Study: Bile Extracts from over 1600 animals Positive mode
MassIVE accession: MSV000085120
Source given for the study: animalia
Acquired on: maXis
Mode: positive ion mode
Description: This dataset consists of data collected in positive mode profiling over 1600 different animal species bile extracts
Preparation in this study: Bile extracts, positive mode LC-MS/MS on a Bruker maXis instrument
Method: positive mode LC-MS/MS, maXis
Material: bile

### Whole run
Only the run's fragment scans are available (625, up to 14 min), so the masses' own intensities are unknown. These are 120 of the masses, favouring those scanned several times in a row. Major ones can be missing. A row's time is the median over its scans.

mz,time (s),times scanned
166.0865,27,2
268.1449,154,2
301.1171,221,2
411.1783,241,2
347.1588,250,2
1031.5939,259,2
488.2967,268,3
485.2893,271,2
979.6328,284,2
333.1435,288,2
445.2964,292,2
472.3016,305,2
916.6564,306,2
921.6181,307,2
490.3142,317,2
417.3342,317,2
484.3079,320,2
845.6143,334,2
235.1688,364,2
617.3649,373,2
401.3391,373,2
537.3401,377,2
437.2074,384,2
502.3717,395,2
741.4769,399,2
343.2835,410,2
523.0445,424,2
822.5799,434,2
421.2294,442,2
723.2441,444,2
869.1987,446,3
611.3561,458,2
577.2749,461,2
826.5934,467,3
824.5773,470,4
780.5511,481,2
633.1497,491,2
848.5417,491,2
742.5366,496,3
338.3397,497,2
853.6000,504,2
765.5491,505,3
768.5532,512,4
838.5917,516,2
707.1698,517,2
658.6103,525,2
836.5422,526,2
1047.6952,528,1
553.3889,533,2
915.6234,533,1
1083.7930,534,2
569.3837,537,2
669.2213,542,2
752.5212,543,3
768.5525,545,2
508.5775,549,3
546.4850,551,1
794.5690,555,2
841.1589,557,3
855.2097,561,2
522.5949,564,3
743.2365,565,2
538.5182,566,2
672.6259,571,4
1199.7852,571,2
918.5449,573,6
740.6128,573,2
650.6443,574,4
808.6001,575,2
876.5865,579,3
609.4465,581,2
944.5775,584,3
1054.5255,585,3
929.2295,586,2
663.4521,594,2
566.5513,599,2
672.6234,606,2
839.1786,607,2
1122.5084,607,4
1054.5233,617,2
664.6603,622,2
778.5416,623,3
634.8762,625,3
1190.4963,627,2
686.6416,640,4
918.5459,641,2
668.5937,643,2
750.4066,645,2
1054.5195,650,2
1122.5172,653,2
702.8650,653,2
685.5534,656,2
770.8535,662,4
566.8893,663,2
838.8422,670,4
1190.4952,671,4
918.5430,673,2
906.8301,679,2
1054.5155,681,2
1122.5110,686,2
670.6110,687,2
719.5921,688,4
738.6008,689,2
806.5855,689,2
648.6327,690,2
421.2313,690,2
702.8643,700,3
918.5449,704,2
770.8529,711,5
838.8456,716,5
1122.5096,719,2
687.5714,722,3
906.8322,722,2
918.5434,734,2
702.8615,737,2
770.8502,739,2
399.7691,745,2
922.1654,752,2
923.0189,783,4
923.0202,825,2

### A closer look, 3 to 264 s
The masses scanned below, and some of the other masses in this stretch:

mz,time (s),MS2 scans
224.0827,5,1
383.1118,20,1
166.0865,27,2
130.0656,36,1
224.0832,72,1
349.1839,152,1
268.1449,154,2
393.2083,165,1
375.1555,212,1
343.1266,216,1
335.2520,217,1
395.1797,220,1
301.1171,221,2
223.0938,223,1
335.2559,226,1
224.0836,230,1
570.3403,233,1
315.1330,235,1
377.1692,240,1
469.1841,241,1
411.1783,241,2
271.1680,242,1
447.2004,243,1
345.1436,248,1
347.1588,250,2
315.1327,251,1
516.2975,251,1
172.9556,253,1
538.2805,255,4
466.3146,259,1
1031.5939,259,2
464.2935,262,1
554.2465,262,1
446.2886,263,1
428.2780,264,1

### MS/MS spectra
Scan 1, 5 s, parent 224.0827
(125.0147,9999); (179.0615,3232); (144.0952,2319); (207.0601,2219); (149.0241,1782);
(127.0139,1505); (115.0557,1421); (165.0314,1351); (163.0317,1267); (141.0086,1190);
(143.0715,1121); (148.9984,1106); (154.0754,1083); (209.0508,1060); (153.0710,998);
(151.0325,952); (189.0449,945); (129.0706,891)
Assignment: Norketamine, NC1(c2ccccc2Cl)CCCCC1=O; C12H14ClNO, [M+H]+. No standard was run. Class: Benzene and substituted derivatives. This scan alone may not settle the call.
Peak assignments: 189.0449: C12H10Cl+ | 179.0615: C11H12Cl+ | 163.0317: C10H8Cl+ | 141.0086: C7H6ClO+ | 129.0706: C10H9+ | 125.0147: C7H6Cl+ chlorobenzyl
Possible structures for C12H14ClNO [M+H]+ (probability): Norketamine, NC1(c2ccccc2Cl)CCCCC1=O (90%) | none of these (10%)

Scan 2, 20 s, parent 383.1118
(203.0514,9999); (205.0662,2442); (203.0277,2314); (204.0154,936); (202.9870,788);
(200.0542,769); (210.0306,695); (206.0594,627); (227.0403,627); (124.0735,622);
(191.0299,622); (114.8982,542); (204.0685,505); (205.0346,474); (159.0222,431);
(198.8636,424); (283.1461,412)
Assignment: Best ion formula, uncertain: C12H24NaO12+. Another ion of the same compound would help confirm this.
Peak assignments: 227.0403: C6H11O9+ | 205.0662: C6H14NaO6+ | 205.0346: C7H9O7+ | 203.0514: C6H12NaO6+

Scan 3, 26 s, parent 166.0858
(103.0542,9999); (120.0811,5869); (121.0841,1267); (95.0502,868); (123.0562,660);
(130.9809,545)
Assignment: Phenylalanine, NC(Cc1ccccc1)C(=O)O; C9H11NO2, [M+H]+. No standard was run. Class: Carboxylic acids and derivatives.
Peak assignments: 120.0811: C8H10N+ phenylalanine immonium | 103.0542: C8H7+ | 95.0502: C6H7O+
Possible structures for C9H11NO2 [M+H]+ (probability): Phenylalanine, NC(Cc1ccccc1)C(=O)O (91%) | none of these (9%)

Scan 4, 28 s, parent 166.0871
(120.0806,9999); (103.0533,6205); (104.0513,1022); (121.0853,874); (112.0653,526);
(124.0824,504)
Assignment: Phenylalanine, NC(Cc1ccccc1)C(=O)O; C9H11NO2, [M+H]+. No standard was run. Class: Carboxylic acids and derivatives.
Peak assignments: 120.0806: C8H10N+ phenylalanine immonium | 103.0533: C8H7+
Possible structures for C9H11NO2 [M+H]+ (probability): Phenylalanine, NC(Cc1ccccc1)C(=O)O (93%) | none of these (7%)

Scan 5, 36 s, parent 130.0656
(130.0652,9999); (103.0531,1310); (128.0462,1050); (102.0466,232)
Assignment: Ion formula C9H8N+; adduct and structure open.
Peak assignments: 130.0652: C9H8N+ (precursor) | 103.0531: C8H7+

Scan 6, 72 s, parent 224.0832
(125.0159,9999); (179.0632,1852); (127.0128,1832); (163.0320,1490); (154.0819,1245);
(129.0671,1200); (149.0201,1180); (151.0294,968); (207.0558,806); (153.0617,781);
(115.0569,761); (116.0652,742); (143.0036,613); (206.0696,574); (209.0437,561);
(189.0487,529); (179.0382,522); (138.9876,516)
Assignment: Best ion formula, uncertain: C12H15ClNO+. This scan alone may not settle the call.
Peak assignments: 207.0558: C12H12ClO+ | 179.0632: C11H12Cl+ | 163.0320: C10H8Cl+ | 151.0294: C9H8Cl+ | 125.0159: C7H6Cl+

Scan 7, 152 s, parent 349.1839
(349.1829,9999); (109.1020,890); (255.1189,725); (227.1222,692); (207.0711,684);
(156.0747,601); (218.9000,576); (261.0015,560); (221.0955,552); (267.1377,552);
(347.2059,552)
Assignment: Best ion formula, uncertain: C14H30NaO8+. Another ion of the same compound would help confirm this.

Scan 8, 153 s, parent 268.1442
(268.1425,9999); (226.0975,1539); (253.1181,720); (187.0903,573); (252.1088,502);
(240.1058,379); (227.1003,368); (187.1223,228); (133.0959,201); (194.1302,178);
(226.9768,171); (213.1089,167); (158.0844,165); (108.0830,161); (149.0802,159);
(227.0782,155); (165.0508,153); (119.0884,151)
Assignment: Best ion formula, uncertain: C16H18N3O+.

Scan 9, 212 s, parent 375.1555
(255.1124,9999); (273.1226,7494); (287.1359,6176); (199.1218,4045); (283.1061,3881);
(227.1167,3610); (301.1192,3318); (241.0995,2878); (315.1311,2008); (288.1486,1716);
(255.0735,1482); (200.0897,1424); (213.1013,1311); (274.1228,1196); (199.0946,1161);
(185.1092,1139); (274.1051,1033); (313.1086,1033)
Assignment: Ion C19H23N2O6+, likely [M+H]+ of C19H22N2O6; structure open.
Peak assignments: 315.1311: C17H19N2O4+ | 313.1086: C18H17O5+ | 301.1192: C16H17N2O4+ | 283.1061: C16H15N2O3+ | 274.1051: C15H16NO4+ | 273.1226: C15H17N2O3+ | 255.1124: C15H15N2O2+ | 227.1167: C14H15N2O+ | 213.1013: C13H13N2O+ | 200.0897: C9H14NO4+ | 199.1218: C13H15N2+ | 199.0946: C10H15O4+

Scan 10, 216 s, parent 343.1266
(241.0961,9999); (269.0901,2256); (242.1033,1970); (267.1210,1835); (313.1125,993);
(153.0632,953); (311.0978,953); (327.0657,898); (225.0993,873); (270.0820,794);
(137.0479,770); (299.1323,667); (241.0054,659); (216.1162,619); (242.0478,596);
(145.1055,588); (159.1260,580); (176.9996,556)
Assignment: Ion C18H19N2O5+, likely [M+H]+ of C18H18N2O5; structure open. This scan alone may not settle the call.
Peak assignments: 269.0901: C15H13N2O3+ | 241.0961: C14H13N2O2+
Possible structures for C18H18N2O5 [M+H]+ (probability): COC(=O)C1=C(N)N(C)c2ccccc2C12C(=O)OC(C)=C2C(C)=O (6%) | COC(=O)C1=C(N)OC(C)=C(C(C)=O)C12C(=O)N(C)c1ccccc12 (5%) | none of these (89%)

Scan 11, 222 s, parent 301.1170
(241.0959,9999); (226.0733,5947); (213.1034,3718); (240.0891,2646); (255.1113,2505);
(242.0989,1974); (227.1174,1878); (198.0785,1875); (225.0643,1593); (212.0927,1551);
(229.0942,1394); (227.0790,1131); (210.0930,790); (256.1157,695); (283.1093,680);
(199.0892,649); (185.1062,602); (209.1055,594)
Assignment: Ion C16H17N2O4+, likely [M+H]+ of C16H16N2O4; structure open.
Peak assignments: 283.1093: C16H15N2O3+ | 255.1113: C15H15N2O2+ | 241.0959: C14H13N2O2+ | 227.1174: C14H15N2O+ | 225.0643: C13H9N2O2+ | 213.1034: C13H13N2O+ | 212.0927: C10H14NO4+ | 209.1055: C14H13N2+ | 185.1062: C12H13N2+

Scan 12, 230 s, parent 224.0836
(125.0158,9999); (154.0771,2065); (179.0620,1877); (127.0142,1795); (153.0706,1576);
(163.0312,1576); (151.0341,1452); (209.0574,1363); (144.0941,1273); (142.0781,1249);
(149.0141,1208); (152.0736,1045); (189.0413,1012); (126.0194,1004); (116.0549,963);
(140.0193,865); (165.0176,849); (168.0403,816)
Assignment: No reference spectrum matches. Candidate ion formulas, none certain: C12H15ClNO+, score 0.39. Losses from the precursor: CH3NO to 179.0620.

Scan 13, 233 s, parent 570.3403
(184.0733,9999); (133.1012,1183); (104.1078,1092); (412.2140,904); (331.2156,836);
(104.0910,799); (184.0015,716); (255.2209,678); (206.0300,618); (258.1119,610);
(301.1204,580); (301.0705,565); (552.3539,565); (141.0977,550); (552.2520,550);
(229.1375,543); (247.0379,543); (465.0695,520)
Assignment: A weak lead: LPC 18:1;O3, C26H52NO10P, [M+H]+. This scan alone may not settle the call.
Peak assignments: 206.0300: C6H8NO7+ | 184.0733: C5H15NO4P+ | 133.1012: C10H13+ | 104.1078: C5H14NO+

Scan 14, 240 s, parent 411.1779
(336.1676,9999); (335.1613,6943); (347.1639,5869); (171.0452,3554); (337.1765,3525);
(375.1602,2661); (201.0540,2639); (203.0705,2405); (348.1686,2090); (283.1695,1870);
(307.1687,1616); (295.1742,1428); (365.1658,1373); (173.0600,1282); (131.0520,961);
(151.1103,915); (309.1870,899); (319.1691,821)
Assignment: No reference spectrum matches. No formula scored well. Losses from the precursor: 2 H2O to 375.1602, CH2O2 + H2O to 347.1639, C2H2O3 to 337.1765.

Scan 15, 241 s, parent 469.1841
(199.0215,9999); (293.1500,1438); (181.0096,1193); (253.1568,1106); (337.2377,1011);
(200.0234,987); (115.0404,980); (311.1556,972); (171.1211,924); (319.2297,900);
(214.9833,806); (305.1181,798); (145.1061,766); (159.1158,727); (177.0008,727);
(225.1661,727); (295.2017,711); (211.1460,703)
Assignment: Ion C24H30NaO8+, likely [M+Na]+ of C24H30O8; structure open. This scan alone may not settle the call.
Peak assignments: 305.1181: C11H22NaO8+ | 293.1500: C18H22NaO2+ | 199.0215: C6H8NaO6+ | 181.0096: C6H6NaO5+ | 159.1158: C12H15+
Possible structures for C24H30O8 [M+Na]+ (probability): Estrone-3-(beta-D-glucuronide), CC12CCC3c4ccc(OC5OC(C(=O)O)C(O)C(O)C5O)cc4CCC3C1CCC2=O (29%) | none of these (71%)

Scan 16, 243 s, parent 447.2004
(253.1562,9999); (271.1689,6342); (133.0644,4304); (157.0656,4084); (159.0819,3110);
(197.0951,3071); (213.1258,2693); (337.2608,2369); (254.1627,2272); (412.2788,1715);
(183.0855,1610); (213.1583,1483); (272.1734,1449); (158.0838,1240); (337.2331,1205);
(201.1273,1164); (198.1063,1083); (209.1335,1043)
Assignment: Elutes with scan 15, and together they fit one molecule, C24H30O8, as [M+Na]+ there and [M+H]+ here. So this ion is probably C24H31O8+.
Peak assignments: 271.1689: C18H23O2+ | 253.1562: C18H21O+ | 213.1258: C15H17O+ | 209.1335: C16H17+ | 201.1273: C14H17O+ | 197.0951: C14H13O+ | 183.0855: C6H15O6+ | 157.0656: C11H9O+ | 133.0644: C9H9O+
Possible structures (probability): Estrone-3-(beta-D-glucuronide), CC12CCC3c4ccc(OC5OC(C(=O)O)C(O)C(O)C5O)cc4CCC3C1CCC2=O as [M+H]+ (28%) | 16-Glucuronide-estriol, CC12CCC3c4ccc(O)cc4CCC3C1CC(OC1OC(C(=O)O)C(O)C(O)C1O)C2O as [M+H-H2O]+ (4%) | none of these (68%)

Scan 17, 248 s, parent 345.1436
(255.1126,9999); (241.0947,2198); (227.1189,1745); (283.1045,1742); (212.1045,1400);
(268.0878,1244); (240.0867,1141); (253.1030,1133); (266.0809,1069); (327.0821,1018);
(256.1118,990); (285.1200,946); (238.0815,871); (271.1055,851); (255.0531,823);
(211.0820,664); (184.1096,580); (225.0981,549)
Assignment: Ion C18H21N2O5+, likely [M+H]+ of C18H20N2O5; structure open.
Peak assignments: 271.1055: C15H15N2O3+ | 266.0809: C16H12NO3+ | 255.1126: C15H15N2O2+ | 240.0867: C11H14NO5+ | 227.1189: C14H15N2O+

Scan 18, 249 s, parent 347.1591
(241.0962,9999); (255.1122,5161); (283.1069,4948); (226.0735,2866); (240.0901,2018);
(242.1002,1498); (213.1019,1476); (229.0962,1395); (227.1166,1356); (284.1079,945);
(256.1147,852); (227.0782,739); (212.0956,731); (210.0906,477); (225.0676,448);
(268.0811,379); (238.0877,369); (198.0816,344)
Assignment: Ion C18H23N2O5+, likely [M+H]+ of C18H22N2O5; structure open.
Peak assignments: 283.1069: C16H15N2O3+ | 255.1122: C15H15N2O2+ | 241.0962: C14H13N2O2+ | 229.0962: C13H13N2O2+ | 227.1166: C14H15N2O+ | 213.1019: C13H13N2O+ | 210.0906: C14H12NO+

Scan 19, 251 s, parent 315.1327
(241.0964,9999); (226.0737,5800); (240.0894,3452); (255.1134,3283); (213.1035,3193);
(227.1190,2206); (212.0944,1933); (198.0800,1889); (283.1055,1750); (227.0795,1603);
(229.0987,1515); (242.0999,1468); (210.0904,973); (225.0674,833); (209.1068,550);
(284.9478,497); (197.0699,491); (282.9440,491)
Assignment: Ion C17H19N2O4+, likely [M+H]+ of C17H18N2O4; structure open.
Peak assignments: 283.1055: C16H15N2O3+ | 255.1134: C15H15N2O2+ | 241.0964: C14H13N2O2+ | 229.0987: C13H13N2O2+ | 227.1190: C14H15N2O+ | 225.0674: C13H9N2O2+ | 213.1035: C13H13N2O+ | 210.0904: C14H12NO+ | 209.1068: C14H13N2+ | 197.0699: C12H9N2O+

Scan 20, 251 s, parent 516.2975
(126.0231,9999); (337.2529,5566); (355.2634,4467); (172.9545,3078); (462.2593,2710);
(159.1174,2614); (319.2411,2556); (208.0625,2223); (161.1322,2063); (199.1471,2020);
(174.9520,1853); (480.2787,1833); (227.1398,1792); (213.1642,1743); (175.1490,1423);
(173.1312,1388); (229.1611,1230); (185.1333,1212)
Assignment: Ion C26H46NO7S+, likely [M+H]+ of C26H45NO7S; structure open. Class: Steroids and steroid derivatives.
Peak assignments: 480.2787: C26H42NO5S+ | 319.2411: C24H31+ | 229.1611: C13H25OS+ | 213.1642: C16H21+ | 208.0625: C7H14NO4S+ | 199.1471: C15H19+ | 185.1333: C14H17+ | 175.1490: C13H19+ | 173.1312: C13H17+ | 161.1322: C12H17+ | 159.1174: C12H15+ | 126.0231: C2H8NO3S+

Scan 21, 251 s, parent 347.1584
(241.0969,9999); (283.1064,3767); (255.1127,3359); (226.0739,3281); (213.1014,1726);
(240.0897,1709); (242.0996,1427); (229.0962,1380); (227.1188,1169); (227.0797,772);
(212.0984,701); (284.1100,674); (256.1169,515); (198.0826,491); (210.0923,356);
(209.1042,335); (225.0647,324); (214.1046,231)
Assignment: Ion C18H23N2O5+, likely [M+H]+ of C18H22N2O5; structure open.
Peak assignments: 283.1064: C16H15N2O3+ | 255.1127: C15H15N2O2+ | 241.0969: C14H13N2O2+ | 229.0962: C13H13N2O2+ | 227.1188: C14H15N2O+ | 213.1014: C13H13N2O+

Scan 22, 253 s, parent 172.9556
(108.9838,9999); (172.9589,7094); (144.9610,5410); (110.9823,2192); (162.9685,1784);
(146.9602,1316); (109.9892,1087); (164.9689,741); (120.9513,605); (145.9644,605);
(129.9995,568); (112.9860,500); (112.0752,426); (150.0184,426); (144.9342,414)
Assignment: Reads as inorganic or metal-containing ion.

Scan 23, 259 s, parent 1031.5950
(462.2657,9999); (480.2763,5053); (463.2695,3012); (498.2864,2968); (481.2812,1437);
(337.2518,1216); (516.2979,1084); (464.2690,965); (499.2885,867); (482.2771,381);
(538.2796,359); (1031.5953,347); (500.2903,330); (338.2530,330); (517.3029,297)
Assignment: Ion formula C52H91N2O14S2+; adduct and structure open. Class: Steroids and steroid derivatives.

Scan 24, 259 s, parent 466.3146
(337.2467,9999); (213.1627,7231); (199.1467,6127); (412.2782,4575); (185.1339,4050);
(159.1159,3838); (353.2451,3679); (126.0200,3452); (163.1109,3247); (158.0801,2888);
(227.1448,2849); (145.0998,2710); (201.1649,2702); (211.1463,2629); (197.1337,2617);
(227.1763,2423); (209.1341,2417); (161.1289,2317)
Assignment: Tentative: glycocholic acid (C26H43NO6, [M+H]+), CC(CCC(=O)NCC(=O)O)C1CCC2C3C(O)CC4CC(O)CCC4(C)C3CC(O)C12C, or a close isomer. Alternative with the same formula: glycohyocholic acid (CC(CCC(=O)NCC(=O)O)C1CCC2C3C(O)C(O)C4CC(O)CCC4(C)C3CCC12C). (Steroids and steroid derivatives).
Peak assignments: 227.1448: C16H19O+ | 213.1627: C16H21+ | 211.1463: C16H19+ | 209.1341: C16H17+ | 201.1649: C15H21+ | 199.1467: C15H19+ | 197.1337: C15H17+ | 185.1339: C14H17+ | 159.1159: C12H15+ | 158.0801: C7H12NO3+ | 145.0998: C11H13+

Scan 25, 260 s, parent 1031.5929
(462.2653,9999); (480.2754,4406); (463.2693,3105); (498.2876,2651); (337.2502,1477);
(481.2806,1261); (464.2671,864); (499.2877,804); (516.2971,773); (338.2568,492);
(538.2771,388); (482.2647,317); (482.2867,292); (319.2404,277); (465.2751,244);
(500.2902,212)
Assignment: Ion formula C52H91N2O14S2+; adduct and structure open. Class: Steroids and steroid derivatives.

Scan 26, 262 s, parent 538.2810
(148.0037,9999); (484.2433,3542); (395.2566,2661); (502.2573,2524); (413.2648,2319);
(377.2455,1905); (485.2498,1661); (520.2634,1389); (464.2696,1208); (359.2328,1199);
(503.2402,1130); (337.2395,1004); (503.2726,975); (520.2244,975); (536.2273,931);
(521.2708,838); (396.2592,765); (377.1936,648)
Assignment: Elutes with scan 20, and the two masses fit one molecule, C26H45NO7S, as [M+H]+ there and [M+Na]+ here. Tentative: Taurocholic acid (C26H45NO7S, [M+Na]+), CC(CCC(=O)NCCS(=O)(=O)O)C1CCC2C3C(O)CC4CC(O)CCC4(C)C3CC(O)C12C, or a close isomer. Alternative with the same formula: CC(CCC(=O)NCCS(=O)(=O)O)C1C(O)CC2C3C(O)CC4CC(O)CCC4(C)C3CCC21C. Class: Lipids and lipid-like molecules / Steroids and steroid derivatives.
Peak assignments: 485.2498: C23H42NaO7S+ | 464.2696: C22H42NO7S+ | 413.2648: C24H38NaO4+

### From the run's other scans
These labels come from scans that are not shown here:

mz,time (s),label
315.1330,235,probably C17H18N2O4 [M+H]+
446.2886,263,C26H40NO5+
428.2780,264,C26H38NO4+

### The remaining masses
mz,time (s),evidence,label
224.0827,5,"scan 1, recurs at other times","likely Norketamine, C12H14ClNO [M+H]+ (perhaps background, or a peak's tail)"
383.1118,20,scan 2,tentatively C12H24NaO12+
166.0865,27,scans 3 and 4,"Phenylalanine, C9H11NO2 [M+H]+"
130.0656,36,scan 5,C9H8N+
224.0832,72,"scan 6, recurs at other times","tentatively C12H15ClNO+ (perhaps background, or a peak's tail)"
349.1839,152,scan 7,tentatively C14H30NaO8+
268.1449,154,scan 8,tentatively C16H18N3O+
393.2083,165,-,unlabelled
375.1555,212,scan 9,probably C19H22N2O6 [M+H]+
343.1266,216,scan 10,probably C18H18N2O5 [M+H]+
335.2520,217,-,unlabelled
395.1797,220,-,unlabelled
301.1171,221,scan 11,probably C16H16N2O4 [M+H]+
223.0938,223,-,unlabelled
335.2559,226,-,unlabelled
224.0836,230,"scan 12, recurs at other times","unlabelled (perhaps background, or a peak's tail)"
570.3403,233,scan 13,"tentatively LPC 18:1;O3, C26H52NO10P [M+H]+"
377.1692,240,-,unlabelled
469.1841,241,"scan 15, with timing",probably [M+Na]+ of the molecule that gives 447.2004 (C24H30O8)
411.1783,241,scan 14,unlabelled
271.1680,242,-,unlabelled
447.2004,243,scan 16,probably C24H30O8 [M+H]+
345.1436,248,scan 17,probably C18H20N2O5 [M+H]+
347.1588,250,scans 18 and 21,probably C18H22N2O5 [M+H]+
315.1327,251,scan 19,probably C17H18N2O4 [M+H]+
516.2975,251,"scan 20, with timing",probably [M+H]+ of the molecule that gives 538.2805 (tentatively Taurocholic acid or an isomer)
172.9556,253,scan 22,probably an inorganic or metal-containing ion
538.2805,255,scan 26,"tentatively Taurocholic acid or an isomer, C26H45NO7S [M+Na]+"
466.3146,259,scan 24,"tentatively glycocholic acid or an isomer, C26H43NO6 [M+H]+"
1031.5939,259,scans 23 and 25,C52H91N2O14S2+
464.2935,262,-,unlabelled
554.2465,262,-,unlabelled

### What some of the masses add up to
- At 243 s, 2 masses probably come from one molecule, C24H30O8: 447.2004 [M+H]+ and 469.1841 [M+Na]+.
- At 255 s, 2 masses probably come from one molecule, tentatively Taurocholic acid or an isomer (C26H45NO7S): 538.2805 [M+Na]+ and 516.2975 [M+H]+.